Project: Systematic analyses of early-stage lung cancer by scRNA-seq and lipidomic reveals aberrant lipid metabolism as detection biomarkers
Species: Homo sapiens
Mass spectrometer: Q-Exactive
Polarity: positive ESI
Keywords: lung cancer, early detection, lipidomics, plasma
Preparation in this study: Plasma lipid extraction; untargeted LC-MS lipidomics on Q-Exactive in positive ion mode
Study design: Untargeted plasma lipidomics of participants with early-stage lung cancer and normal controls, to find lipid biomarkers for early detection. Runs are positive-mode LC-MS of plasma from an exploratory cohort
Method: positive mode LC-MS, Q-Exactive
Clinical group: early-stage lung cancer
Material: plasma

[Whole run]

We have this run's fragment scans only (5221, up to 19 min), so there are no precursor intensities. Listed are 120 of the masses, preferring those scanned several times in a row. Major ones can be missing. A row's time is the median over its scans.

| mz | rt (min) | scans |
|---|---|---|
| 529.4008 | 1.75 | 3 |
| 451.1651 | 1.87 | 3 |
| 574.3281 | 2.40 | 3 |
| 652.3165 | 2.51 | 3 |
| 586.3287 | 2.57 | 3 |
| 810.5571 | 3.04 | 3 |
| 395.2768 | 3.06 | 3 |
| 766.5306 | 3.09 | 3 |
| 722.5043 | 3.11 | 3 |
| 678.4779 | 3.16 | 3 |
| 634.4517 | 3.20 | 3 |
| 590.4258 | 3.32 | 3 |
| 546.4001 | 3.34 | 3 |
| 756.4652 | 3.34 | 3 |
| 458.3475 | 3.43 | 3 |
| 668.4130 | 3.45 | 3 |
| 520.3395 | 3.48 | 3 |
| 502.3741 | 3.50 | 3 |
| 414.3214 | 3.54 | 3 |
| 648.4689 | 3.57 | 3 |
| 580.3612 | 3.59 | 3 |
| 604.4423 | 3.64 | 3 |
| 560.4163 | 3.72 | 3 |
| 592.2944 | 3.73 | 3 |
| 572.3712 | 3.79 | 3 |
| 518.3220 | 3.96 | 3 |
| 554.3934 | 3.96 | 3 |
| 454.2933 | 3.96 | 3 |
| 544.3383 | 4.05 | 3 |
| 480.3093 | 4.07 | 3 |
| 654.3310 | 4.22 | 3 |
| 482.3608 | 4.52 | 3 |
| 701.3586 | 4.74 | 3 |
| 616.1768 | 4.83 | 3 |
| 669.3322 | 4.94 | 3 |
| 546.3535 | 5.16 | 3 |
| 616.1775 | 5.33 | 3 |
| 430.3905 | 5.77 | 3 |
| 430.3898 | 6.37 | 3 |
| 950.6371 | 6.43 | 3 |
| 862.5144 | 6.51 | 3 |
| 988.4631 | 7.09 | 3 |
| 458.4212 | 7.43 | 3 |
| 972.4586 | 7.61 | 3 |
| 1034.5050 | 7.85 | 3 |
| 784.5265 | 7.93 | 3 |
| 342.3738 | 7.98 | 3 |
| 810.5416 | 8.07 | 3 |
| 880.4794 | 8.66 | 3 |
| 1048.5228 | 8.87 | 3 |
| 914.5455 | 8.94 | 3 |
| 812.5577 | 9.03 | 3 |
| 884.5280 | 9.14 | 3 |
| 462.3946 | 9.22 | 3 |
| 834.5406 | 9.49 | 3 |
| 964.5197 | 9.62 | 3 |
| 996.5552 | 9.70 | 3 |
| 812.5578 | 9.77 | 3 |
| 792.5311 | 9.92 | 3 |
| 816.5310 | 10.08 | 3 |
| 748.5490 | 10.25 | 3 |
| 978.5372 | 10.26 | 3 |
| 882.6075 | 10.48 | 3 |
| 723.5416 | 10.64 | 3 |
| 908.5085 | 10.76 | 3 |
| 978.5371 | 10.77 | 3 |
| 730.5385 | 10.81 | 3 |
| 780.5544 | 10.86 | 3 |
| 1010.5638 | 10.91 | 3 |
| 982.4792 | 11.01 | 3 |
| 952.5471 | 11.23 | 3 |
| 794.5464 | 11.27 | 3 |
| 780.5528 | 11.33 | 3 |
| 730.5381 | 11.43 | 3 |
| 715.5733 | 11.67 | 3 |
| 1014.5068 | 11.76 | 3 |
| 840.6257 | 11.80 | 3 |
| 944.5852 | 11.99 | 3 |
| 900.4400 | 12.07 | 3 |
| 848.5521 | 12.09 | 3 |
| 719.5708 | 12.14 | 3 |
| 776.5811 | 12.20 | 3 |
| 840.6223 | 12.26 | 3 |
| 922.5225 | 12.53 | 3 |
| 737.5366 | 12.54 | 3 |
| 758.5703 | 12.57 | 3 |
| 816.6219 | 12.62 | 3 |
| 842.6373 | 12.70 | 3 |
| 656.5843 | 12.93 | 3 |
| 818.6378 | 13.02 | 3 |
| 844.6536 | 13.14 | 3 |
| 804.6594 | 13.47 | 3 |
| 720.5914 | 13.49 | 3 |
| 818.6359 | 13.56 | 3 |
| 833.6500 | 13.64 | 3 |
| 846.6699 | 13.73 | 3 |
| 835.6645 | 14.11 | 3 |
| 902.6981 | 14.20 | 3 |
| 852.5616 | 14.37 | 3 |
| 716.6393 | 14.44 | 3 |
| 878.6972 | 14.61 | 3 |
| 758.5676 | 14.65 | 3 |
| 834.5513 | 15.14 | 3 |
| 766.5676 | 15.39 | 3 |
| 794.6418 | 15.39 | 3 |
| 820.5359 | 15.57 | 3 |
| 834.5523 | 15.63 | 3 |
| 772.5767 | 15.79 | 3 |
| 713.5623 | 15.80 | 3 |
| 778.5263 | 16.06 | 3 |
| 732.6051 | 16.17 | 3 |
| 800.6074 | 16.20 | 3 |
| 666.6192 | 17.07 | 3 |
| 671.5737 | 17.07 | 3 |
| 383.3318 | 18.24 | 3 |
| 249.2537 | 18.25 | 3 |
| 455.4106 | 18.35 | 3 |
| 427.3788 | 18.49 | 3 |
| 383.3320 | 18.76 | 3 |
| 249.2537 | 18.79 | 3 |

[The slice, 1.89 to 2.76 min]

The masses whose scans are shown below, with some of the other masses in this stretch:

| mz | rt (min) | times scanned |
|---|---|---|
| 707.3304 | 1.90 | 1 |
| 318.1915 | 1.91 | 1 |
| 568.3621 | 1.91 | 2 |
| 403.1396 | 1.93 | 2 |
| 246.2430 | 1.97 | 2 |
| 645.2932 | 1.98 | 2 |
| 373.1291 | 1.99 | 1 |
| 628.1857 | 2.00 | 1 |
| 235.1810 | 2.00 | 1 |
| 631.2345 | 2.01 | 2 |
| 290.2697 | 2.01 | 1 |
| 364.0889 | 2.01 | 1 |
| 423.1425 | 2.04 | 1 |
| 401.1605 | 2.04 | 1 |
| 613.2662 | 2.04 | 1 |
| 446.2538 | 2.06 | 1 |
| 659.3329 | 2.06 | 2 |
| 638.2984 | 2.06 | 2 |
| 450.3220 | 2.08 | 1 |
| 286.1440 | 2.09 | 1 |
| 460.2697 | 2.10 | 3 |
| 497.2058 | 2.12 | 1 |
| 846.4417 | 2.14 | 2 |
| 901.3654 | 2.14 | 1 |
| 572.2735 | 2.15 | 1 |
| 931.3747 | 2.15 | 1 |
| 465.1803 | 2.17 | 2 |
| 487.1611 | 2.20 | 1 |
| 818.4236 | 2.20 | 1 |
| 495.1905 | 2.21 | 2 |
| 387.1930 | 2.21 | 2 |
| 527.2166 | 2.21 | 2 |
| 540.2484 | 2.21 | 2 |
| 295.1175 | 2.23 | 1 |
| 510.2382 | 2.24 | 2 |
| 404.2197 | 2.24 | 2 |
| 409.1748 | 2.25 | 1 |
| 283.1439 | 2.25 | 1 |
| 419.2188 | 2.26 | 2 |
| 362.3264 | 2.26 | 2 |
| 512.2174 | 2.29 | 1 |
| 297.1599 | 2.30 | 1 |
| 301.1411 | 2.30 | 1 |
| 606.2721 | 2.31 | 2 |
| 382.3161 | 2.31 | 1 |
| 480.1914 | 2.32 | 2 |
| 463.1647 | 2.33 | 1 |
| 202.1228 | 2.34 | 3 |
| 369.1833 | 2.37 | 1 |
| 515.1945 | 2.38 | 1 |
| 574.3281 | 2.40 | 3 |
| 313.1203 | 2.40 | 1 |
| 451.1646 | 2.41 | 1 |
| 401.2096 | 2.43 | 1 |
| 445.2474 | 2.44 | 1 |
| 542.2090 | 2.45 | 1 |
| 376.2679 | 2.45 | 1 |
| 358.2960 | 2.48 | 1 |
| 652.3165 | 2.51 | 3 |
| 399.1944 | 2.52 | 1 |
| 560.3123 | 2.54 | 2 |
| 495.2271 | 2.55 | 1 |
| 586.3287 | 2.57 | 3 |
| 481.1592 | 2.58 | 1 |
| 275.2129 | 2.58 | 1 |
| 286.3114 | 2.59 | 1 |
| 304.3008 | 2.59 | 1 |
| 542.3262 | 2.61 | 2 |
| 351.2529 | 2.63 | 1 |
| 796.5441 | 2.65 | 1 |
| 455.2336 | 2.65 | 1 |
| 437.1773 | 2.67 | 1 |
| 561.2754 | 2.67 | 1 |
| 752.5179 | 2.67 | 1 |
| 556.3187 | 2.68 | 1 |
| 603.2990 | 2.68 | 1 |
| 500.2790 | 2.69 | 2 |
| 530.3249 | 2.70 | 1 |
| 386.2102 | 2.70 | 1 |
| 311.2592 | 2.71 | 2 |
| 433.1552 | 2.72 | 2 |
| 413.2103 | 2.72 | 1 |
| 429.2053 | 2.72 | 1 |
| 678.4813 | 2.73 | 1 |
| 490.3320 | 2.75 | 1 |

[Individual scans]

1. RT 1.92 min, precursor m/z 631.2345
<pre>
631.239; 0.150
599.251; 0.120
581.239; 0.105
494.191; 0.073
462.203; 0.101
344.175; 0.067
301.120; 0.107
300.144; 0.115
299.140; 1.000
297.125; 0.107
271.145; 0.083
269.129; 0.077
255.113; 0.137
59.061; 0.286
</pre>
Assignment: C33H35N4O9+; most likely C33H34N4O9 as [M+H]+. No structure assigned. Likely class: Tetrapyrroles and derivatives.
Assigned peaks:
- 59.061: C2H7N2+
- 255.113: C15H15N2O2+
- 269.129: C16H17N2O2+
- 271.145: C16H19N2O2+
- 297.125: C17H17N2O3+
- 299.140: C17H19N2O3+
- 301.120: C16H17N2O4+
- 462.203: C26H28N3O5+
- 631.239: precursor

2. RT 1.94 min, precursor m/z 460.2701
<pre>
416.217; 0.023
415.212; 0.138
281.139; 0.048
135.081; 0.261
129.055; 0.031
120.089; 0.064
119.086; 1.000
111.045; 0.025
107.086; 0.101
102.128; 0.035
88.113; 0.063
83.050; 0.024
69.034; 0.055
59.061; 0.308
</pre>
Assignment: Mass differences fit C2H7N to 415.212. Fragments with one fitting formula: 119.086 C9H11+, 107.086 C8H11+, 88.113 C5H14N+, 59.061 C2H7N2+. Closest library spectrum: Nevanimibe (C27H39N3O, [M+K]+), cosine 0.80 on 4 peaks; too weak to name it.

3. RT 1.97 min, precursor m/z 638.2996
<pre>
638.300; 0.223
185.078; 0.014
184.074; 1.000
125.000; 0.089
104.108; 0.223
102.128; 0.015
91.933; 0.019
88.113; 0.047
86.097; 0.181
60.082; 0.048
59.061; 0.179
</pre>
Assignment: Fragments with one fitting formula: 104.108 C5H14NO+, 86.097 C5H12N+, 59.061 C2H7N2+. Commonly read as 104.108 (choline), though other structures fit.

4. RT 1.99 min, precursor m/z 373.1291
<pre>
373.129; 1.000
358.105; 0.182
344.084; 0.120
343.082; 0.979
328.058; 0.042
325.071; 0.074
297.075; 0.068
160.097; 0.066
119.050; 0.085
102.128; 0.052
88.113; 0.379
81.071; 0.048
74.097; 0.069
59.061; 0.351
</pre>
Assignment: C20H21O7+; most likely C20H20O7 as [M+H]+. No structure assigned.
Possible structures for C20H20O7 [M+H]+ (probability):
- 0.11 Tangeritin, COc1ccc(-c2cc(=O)c3c(OC)c(OC)c(OC)c(OC)c3o2)cc1
- 0.10 5,6,7,8-tetramethoxy-2-(2-methoxyphenyl)chromen-4-one, COc1ccccc1-c1cc(=O)c2c(OC)c(OC)c(OC)c(OC)c2o1
- 0.79 not listed
Assigned peaks:
- 81.071: C6H9+
- 119.050: C8H7O+
- 297.075: C17H13O5+ (loss of C3H8O2)
- 325.071: C18H13O6+
- 343.082: C18H15O7+ (loss of C2H6)
- 358.105: C19H18O7+•
- 373.129: precursor

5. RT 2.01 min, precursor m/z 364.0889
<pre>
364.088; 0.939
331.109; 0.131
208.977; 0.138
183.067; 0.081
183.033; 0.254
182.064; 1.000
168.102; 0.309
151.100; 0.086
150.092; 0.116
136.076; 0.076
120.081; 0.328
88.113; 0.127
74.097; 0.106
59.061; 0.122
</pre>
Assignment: C17H19ClN3O2S+; most likely C17H18ClN3O2S as [M+H]+. No structure assigned.
Possible structures for C17H18ClN3O2S [M+H]+ (probability):
- 0.12 COc1cc2nc(SCc3ncc(C)c(OC)c3C)[nH]c2cc1Cl (in silico)
- 0.88 not listed
Assigned peaks:
- 59.061: C2H7N2+
- 74.097: C4H12N+
- 88.113: C5H14N+
- 120.081: C8H10N+
- 136.076: C8H10NO+
- 150.092: C9H12NO+
- 168.102: C9H14NO2+
- 182.064: C9H12NOS+
- 183.033: C8H8ClN2O+
- 331.109: C17H18ClN3O2+•
- 364.088: precursor

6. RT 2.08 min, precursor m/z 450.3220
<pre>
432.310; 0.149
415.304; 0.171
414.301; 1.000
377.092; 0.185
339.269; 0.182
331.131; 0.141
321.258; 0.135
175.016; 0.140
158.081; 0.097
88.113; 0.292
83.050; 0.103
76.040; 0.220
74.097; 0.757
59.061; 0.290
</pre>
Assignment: The ion is C26H44NO5+.
Assigned peaks:
- 74.097: C4H12N+
- 76.040: C2H6NO2+
- 83.050: C5H7O+
- 88.113: C5H14N+
- 158.081: C7H12NO3+
- 321.258: C24H33+
- 339.269: C24H35O+
- 414.301: C26H40NO3+ (loss of 2 H2O)
- 432.310: C26H42NO4+ (loss of H2O)

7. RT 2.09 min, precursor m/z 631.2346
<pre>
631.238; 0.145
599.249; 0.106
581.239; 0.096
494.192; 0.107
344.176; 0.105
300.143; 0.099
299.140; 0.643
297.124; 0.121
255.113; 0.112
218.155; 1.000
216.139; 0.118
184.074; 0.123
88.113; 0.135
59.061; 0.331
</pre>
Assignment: Ion formula probably C33H35N4O9+. This scan alone may not settle the call.
Assigned peaks:
- 59.061: C2H7N2+
- 88.113: C5H14N+
- 216.139: C14H18NO+
- 218.155: C14H20NO+
- 255.113: C15H15N2O2+
- 297.124: C17H17N2O3+
- 299.140: C17H19N2O3+
- 344.176: C22H22N3O+
- 494.192: C26H28N3O7+
- 631.238: precursor

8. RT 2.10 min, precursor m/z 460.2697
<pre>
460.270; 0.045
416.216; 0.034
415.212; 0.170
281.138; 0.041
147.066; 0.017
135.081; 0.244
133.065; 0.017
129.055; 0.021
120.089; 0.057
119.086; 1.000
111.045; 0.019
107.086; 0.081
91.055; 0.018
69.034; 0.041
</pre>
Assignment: Mass differences fit C2H7N to 415.212. Formula candidates: C26H38NO6+ 0.62. Assuming C26H38NO6+: peaks explained: 415.212 C24H31O6+, 281.138 C15H21O5+, 135.081 C9H11O+, 119.086 C9H11+, 107.086 C8H11+, 69.034 C4H5O+. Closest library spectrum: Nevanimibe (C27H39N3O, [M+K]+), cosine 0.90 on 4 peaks; too weak to name it.

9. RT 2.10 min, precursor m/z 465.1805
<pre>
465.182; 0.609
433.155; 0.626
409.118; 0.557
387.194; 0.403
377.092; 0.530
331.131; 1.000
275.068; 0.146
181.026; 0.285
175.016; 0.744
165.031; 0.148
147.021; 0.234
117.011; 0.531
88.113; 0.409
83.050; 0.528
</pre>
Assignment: Ion formula probably C20H35O8P2+. Another ion of the same compound would help confirm this.
Assigned peaks:
- 83.050: C5H7O+
- 147.021: C5H8O3P+
- 165.031: C5H10O4P+
- 175.016: C6H8O4P+
- 181.026: C5H10O5P+
- 377.092: C15H23O7P2+ (loss of C5H12O)
- 409.118: C16H27O8P2+ (loss of C4H8)
- 433.155: C19H31O7P2+ (loss of CH4O)
- 465.182: precursor

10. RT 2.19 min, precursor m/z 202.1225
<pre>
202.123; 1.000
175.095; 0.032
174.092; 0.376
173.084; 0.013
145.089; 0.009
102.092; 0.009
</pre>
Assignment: Tentatively 6-ethoxy-2,4-dimethylquinoline, CCOc1ccc2nc(C)cc(C)c2c1 (C13H15NO, [M+H]+).
Possible structures for C13H15NO [M+H]+ (probability):
- 0.67 6-ethoxy-2,4-dimethylquinoline, CCOc1ccc2nc(C)cc(C)c2c1
- 0.33 not listed
Assigned peaks:
- 174.092: C11H12NO+ (loss of C2H4)
- 202.123: precursor

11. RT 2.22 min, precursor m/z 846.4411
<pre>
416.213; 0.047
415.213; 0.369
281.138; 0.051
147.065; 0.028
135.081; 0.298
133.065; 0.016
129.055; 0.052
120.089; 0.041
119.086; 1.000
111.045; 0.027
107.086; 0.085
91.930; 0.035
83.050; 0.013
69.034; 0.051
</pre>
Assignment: Fragments with one fitting formula: 119.086 C9H11+, 107.086 C8H11+.

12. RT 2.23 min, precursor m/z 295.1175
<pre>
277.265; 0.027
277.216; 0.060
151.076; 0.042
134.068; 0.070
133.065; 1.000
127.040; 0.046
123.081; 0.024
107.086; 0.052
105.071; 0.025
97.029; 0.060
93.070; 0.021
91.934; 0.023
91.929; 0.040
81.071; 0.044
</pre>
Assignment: The ion is C15H19O6+.
Assigned peaks:
- 81.071: C6H9+
- 97.029: C5H5O2+
- 107.086: C8H11+
- 127.040: C6H7O3+
- 133.065: C9H9O+
- 151.076: C9H11O2+

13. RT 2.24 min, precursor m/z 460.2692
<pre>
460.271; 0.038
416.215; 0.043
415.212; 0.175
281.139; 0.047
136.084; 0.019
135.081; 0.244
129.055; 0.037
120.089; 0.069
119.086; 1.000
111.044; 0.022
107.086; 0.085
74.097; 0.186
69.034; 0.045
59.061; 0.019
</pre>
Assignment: Mass differences fit C2H7N to 415.212. Fragments with one fitting formula: 119.086 C9H11+, 107.086 C8H11+, 74.097 C4H12N+. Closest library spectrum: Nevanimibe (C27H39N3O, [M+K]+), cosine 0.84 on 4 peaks; too weak to name it.

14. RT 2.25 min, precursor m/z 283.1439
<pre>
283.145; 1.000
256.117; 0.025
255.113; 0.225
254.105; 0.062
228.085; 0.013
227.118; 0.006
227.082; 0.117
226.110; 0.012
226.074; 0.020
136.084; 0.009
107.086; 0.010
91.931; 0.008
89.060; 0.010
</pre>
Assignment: C17H19N2O2+; most likely C17H18N2O2 as [M+H]+. No structure assigned.
Possible structures for C17H20N2O3 [M+H-H2O]+ (probability):
- 0.13 CCOc1cc(NC(=O)c2ccccc2)c(OCC)cc1N
- 0.87 not listed
Assigned peaks:
- 107.086: C8H11+
- 227.082: C13H11N2O2+ (loss of C4H8)
- 254.105: C15H14N2O2+•
- 255.113: C15H15N2O2+ (loss of C2H4)
- 283.145: precursor

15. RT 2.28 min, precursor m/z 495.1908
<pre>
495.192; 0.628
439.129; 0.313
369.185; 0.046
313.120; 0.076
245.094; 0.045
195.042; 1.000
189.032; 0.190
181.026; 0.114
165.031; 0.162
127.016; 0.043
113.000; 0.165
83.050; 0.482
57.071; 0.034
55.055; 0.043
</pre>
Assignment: Mass differences fit C4H8 to 439.129. Formula candidates: C21H37O9P2+ 0.29.

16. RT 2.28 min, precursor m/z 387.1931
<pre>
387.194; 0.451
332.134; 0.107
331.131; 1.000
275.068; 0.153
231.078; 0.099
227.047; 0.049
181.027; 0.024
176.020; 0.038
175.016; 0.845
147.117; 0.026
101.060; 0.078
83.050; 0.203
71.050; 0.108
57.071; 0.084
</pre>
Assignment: Ion formula probably C21H27N2O5+.
Assigned peaks:
- 57.071: C4H9+
- 71.050: C4H7O+
- 83.050: C5H7O+
- 101.060: C5H9O2+
- 227.047: C12H7N2O3+
- 231.078: C12H11N2O3+
- 275.068: C13H11N2O5+
- 331.131: C17H19N2O5+ (loss of C4H8)
- 387.194: precursor

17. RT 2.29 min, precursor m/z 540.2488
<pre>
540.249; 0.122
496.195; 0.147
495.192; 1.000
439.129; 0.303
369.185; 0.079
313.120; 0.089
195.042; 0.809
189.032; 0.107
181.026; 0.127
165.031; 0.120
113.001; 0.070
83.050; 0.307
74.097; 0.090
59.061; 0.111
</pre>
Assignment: Mass differences fit C2H7N to 495.192. Fragments with one fitting formula: 74.097 C4H12N+, 59.061 C2H7N2+.

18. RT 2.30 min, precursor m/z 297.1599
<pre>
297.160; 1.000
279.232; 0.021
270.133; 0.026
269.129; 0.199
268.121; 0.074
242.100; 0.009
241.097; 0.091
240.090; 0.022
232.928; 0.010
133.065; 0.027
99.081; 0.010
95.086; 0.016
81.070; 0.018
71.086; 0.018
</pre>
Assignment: C18H21N2O2+; most likely C18H20N2O2 as [M+H]+. No structure assigned.
Possible structures for C18H20N2O2 [M+H]+ (probability):
- 0.10 2-(2,4-diethoxyphenyl)-6-methyl-1H-benzimidazole, CCOc1ccc(-c2nc3ccc(C)cc3[nH]2)c(OCC)c1
- 0.06 2-(3,4-diethoxyphenyl)-7-methylimidazo[1,2-a]pyridine, CCOc1ccc(-c2cn3ccc(C)cc3n2)cc1OCC
- 0.06 2-(3,4-diethoxyphenyl)-6-methyl-1H-benzimidazole, CCOc1ccc(-c2nc3ccc(C)cc3[nH]2)cc1OCC
- 0.04 2-(3,4-diethoxyphenyl)-8-methylimidazo[1,2-a]pyridine, CCOc1ccc(-c2cn3cccc(C)c3n2)cc1OCC
- 0.74 not listed
Assigned peaks:
- 71.086: C5H11+
- 81.070: C6H9+
- 95.086: C7H11+
- 99.081: C6H11O+
- 133.065: C9H9O+
- 240.090: C14H12N2O2+•
- 241.097: C14H13N2O2+ (loss of C4H8)
- 268.121: C16H16N2O2+•
- 269.129: C16H17N2O2+ (loss of C2H4)
- 297.160: precursor

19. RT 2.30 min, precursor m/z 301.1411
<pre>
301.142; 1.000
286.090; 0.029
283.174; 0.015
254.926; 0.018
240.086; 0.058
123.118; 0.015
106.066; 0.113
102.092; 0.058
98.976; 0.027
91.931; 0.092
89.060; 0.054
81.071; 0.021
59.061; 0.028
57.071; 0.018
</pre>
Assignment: Fragments with one fitting formula: 123.118 C9H15+, 106.066 C7H8N+, 89.060 C4H9O2+, 81.071 C6H9+, 59.061 C2H7N2+, 57.071 C4H9+. Commonly read as 89.060 (polyethylene glycol unit), though other structures fit.

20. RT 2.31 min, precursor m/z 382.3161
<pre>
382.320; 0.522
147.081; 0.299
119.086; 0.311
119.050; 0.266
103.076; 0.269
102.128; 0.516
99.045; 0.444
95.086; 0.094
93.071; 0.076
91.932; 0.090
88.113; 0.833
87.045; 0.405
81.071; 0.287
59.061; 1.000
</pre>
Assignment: Fragments with one fitting formula: 119.086 C9H11+, 102.128 C6H16N+, 95.086 C7H11+, 93.071 C7H9+, 88.113 C5H14N+, 87.045 C4H7O2+, 81.071 C6H9+, 59.061 C2H7N2+.

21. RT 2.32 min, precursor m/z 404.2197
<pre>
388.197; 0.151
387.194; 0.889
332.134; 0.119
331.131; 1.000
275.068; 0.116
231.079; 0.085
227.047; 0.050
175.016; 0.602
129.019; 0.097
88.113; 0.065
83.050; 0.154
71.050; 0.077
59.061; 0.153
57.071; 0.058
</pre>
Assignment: Likely metal adduct ion.

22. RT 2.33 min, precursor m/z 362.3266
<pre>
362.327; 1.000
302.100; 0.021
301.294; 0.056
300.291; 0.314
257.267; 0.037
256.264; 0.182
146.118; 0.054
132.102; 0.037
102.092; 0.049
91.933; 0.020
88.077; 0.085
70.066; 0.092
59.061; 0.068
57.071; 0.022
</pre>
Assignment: Tentatively CCCCCCCCCCCCN(CCOCCO)CCOCCO or a related isomer (C20H43NO4, [M+H]+). Likely class: Organonitrogen compounds.
Assigned peaks:
- 57.071: C4H9+
- 70.066: C4H8N+
- 88.077: C4H10NO+
- 102.092: C5H12NO+
- 132.102: C6H14NO2+
- 146.118: C7H16NO2+
- 256.264: C16H34NO+
- 300.291: C18H38NO2+ (loss of C2H6O2)
- 362.327: precursor

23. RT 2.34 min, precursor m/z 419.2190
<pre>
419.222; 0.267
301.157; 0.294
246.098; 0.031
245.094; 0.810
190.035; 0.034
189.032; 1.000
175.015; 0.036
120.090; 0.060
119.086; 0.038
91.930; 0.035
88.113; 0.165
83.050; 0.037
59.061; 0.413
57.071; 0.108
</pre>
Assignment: Fragments with one fitting formula: 88.113 C5H14N+, 59.061 C2H7N2+, 57.071 C4H9+. Formula candidates: C22H31N2O6+ 0.13.

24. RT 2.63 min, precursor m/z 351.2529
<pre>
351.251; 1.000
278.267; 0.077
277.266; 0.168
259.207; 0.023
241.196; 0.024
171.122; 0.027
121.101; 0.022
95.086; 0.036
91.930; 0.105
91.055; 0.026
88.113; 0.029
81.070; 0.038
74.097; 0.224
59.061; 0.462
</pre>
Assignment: Fragments with one fitting formula: 95.086 C7H11+, 91.055 C7H7+, 88.113 C5H14N+, 81.070 C6H9+, 74.097 C4H12N+, 59.061 C2H7N2+.

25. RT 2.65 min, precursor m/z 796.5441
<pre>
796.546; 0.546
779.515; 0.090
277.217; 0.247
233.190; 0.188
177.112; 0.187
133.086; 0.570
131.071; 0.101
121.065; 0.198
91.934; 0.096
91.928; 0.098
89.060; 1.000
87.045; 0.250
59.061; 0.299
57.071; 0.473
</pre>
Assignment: C40H78NO14+; most likely C40H74O14 as [M+NH4]+. No structure assigned. Likely class: Benzene and substituted derivatives.
Possible structures for C40H74O14 [M+NH4]+ (probability):
- 0.48 Triton X-100.13, CC(C)(C)CC(C)(C)c1ccc(OCCOCCOCCOCCOCCOCCOCCOCCOCCOCCOCCOCCOCCO)cc1
- 0.15 CCCCCCCCc1ccc(OCCOCCOCCOCCOCCOCCOCCOCCOCCOCCOCCOCCOCCO)cc1
- 0.37 not listed
Assigned peaks:
- 57.071: C4H9+
- 87.045: C4H7O2+
- 89.060: C4H9O2+
- 121.065: C8H9O+
- 131.071: C6H11O3+
- 133.086: C6H13O3+
- 177.112: C8H17O4+
- 233.190: C16H25O+
- 277.217: C18H29O2+
- 779.515: C40H75O14+ (loss of NH3)
- 796.546: precursor

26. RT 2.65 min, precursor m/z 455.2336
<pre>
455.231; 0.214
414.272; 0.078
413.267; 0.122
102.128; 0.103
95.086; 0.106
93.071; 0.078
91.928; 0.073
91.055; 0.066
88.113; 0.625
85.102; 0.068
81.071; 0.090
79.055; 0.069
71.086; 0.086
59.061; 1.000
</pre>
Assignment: Fragments with one fitting formula: 102.128 C6H16N+, 95.086 C7H11+, 93.071 C7H9+, 91.055 C7H7+, 88.113 C5H14N+, 85.102 C6H13+, 81.071 C6H9+, 79.055 C6H7+, 71.086 C5H11+, 59.061 C2H7N2+. Formula candidates: C29H31N2O3+ 0.09.

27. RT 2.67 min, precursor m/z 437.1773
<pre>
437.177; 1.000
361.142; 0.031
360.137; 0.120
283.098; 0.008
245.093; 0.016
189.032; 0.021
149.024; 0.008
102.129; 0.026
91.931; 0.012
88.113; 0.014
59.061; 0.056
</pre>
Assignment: Fragments with one fitting formula: 102.129 C6H16N+, 88.113 C5H14N+, 59.061 C2H7N2+.

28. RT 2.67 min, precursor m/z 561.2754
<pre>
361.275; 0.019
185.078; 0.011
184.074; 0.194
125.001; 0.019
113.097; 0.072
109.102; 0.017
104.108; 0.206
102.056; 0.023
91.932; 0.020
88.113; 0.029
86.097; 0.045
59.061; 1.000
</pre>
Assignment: Fragments with one fitting formula: 104.108 C5H14NO+, 59.061 C2H7N2+. Commonly read as 104.108 (choline), though other structures fit.

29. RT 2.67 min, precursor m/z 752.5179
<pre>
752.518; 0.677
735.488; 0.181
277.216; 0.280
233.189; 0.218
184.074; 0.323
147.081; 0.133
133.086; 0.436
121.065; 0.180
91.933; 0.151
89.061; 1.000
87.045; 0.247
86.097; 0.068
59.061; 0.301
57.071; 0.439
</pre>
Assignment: Fragments with one fitting formula: 89.061 C4H9O2+, 87.045 C4H7O2+, 86.097 C5H12N+, 59.061 C2H7N2+, 57.071 C4H9+. Commonly read as 89.061 (polyethylene glycol unit), though other structures fit. Formula candidates: C39H70N5O9+ 0.28.

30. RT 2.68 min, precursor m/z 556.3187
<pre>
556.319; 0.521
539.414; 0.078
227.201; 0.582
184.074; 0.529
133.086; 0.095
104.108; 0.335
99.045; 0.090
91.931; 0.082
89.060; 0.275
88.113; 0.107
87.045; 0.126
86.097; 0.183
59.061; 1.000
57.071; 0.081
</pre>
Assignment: Fragments with one fitting formula: 104.108 C5H14NO+, 89.060 C4H9O2+, 88.113 C5H14N+, 87.045 C4H7O2+, 86.097 C5H12N+, 59.061 C2H7N2+, 57.071 C4H9+. Commonly read as 104.108 (choline), 89.060 (polyethylene glycol unit), though other structures fit.

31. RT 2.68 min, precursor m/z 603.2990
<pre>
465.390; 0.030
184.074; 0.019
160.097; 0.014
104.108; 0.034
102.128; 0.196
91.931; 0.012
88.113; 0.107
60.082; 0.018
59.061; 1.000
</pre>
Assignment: Fragments with one fitting formula: 102.128 C6H16N+, 88.113 C5H14N+, 59.061 C2H7N2+.

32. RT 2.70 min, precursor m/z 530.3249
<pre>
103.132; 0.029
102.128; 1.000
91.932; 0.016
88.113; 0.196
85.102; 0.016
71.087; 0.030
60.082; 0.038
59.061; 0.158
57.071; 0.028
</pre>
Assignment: Fragments with one fitting formula: 102.128 C6H16N+, 88.113 C5H14N+, 59.061 C2H7N2+.

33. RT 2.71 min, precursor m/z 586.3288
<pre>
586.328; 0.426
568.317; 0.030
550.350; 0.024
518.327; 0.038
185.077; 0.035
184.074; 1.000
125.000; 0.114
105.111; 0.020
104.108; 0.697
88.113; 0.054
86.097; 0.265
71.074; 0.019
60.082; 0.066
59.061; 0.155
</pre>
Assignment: Fragments with one fitting formula: 104.108 C5H14NO+, 88.113 C5H14N+, 86.097 C5H12N+, 60.082 C3H10N+, 59.061 C2H7N2+. Commonly read as 104.108 (choline), though other structures fit. Formula candidates: C25H53N3O8PS+ 0.08.

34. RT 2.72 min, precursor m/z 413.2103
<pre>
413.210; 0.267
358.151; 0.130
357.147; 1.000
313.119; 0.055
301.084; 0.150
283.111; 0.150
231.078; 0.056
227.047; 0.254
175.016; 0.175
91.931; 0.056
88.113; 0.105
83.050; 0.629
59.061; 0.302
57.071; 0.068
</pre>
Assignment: Fragments with one fitting formula: 88.113 C5H14N+, 59.061 C2H7N2+, 57.071 C4H9+.

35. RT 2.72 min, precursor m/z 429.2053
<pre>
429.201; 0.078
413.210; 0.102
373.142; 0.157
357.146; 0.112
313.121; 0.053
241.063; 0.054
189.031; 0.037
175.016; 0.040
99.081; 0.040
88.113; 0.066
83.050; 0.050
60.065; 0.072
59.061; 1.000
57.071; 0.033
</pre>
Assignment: Fragments with one fitting formula: 88.113 C5H14N+, 59.061 C2H7N2+. Formula candidates: C19H30N6NaO2S+ 0.17.

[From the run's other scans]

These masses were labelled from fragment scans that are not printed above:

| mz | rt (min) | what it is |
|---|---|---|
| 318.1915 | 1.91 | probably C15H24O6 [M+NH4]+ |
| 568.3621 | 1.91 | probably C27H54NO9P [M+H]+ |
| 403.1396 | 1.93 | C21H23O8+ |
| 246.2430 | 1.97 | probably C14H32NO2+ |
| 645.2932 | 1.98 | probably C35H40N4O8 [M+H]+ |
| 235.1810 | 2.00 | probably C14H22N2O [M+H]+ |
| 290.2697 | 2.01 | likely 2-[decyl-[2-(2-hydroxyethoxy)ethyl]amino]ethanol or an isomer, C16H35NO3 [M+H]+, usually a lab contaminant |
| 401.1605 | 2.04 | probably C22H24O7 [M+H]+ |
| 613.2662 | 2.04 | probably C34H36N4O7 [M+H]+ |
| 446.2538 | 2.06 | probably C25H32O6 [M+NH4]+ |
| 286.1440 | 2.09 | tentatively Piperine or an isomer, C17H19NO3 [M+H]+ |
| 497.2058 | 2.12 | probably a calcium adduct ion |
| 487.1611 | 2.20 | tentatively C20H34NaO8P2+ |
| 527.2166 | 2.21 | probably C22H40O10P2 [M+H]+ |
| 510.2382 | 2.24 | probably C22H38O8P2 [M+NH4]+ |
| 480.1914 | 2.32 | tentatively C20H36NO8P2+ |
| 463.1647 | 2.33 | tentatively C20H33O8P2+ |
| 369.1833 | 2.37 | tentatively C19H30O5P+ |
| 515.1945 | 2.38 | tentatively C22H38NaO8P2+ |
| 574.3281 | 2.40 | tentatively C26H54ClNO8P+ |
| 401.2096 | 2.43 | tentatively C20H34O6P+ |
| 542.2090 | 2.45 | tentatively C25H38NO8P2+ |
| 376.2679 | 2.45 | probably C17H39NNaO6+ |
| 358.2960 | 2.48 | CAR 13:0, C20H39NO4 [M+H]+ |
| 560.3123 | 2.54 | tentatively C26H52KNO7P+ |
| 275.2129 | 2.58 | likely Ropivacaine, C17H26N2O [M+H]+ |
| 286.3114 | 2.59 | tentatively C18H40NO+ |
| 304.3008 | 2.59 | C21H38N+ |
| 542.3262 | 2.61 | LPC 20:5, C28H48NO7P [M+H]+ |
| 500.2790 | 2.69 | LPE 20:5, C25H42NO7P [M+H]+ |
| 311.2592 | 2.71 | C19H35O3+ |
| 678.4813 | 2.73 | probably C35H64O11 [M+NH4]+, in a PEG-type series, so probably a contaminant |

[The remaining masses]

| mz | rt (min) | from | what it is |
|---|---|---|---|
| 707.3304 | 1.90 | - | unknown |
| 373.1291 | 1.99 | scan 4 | probably C20H20O7 [M+H]+ |
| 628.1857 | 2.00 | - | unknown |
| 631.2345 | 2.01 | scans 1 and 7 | probably C33H34N4O9 [M+H]+ |
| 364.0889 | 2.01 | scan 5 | probably C17H18ClN3O2S [M+H]+ |
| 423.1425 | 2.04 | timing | probably [M+Na]+ of the molecule that gives 401.1605 (C22H24O7) |
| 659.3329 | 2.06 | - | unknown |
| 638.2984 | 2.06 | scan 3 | unknown |
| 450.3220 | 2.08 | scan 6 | C26H44NO5+ |
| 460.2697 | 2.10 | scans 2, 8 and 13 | unknown |
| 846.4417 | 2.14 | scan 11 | unknown |
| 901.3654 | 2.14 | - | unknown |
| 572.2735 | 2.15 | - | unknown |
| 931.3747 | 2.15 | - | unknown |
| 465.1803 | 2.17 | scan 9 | tentatively C20H35O8P2+ |
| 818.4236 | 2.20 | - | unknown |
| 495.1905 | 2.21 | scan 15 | unknown |
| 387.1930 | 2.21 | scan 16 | tentatively C21H27N2O5+ |
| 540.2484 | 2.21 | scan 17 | unknown |
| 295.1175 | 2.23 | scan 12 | C15H19O6+ |
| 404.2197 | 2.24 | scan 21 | probably a metal adduct ion |
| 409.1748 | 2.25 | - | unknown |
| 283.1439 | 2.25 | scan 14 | probably C17H18N2O2 [M+H]+ |
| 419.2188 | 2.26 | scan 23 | unknown |
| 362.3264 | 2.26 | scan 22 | tentatively CCCCCCCCCCCCN(CCOCCO)CCOCCO or an isomer, C20H43NO4 [M+H]+, usually a lab contaminant |
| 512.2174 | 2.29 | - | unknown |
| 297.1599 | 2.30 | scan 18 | probably C18H20N2O2 [M+H]+ |
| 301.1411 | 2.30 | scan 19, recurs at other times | unknown (perhaps background, or a peak's tail) |
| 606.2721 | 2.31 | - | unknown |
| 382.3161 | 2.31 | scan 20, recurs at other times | unknown (perhaps background, or a peak's tail) |
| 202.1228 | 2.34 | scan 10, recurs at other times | tentatively 6-ethoxy-2,4-dimethylquinoline, C13H15NO [M+H]+ (perhaps background, or a peak's tail) |
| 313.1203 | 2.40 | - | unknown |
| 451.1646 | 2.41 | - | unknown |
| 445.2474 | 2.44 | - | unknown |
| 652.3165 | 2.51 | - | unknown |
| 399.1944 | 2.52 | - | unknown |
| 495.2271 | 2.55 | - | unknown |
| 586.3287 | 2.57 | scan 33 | unknown |
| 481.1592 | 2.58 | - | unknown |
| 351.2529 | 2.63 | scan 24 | unknown |
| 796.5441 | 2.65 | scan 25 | probably C40H74O14 [M+NH4]+, in a PEG-type series, so probably a contaminant |
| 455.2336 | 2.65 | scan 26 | unknown |
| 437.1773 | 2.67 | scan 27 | unknown |
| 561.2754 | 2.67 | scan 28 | unknown |
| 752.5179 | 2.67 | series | probably an ethoxylated polymer, one of a series with steps of C2H4O |
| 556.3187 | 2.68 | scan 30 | unknown |
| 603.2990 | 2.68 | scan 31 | unknown |
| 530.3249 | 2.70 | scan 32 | unknown |
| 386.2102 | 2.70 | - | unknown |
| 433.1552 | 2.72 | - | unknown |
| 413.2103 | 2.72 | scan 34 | unknown |
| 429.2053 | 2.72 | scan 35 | unknown |
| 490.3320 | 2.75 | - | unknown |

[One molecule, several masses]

- At 2.04 min, 2 masses probably come from one molecule, C22H24O7: 401.1605 [M+H]+ and 423.1425 [M+Na]+.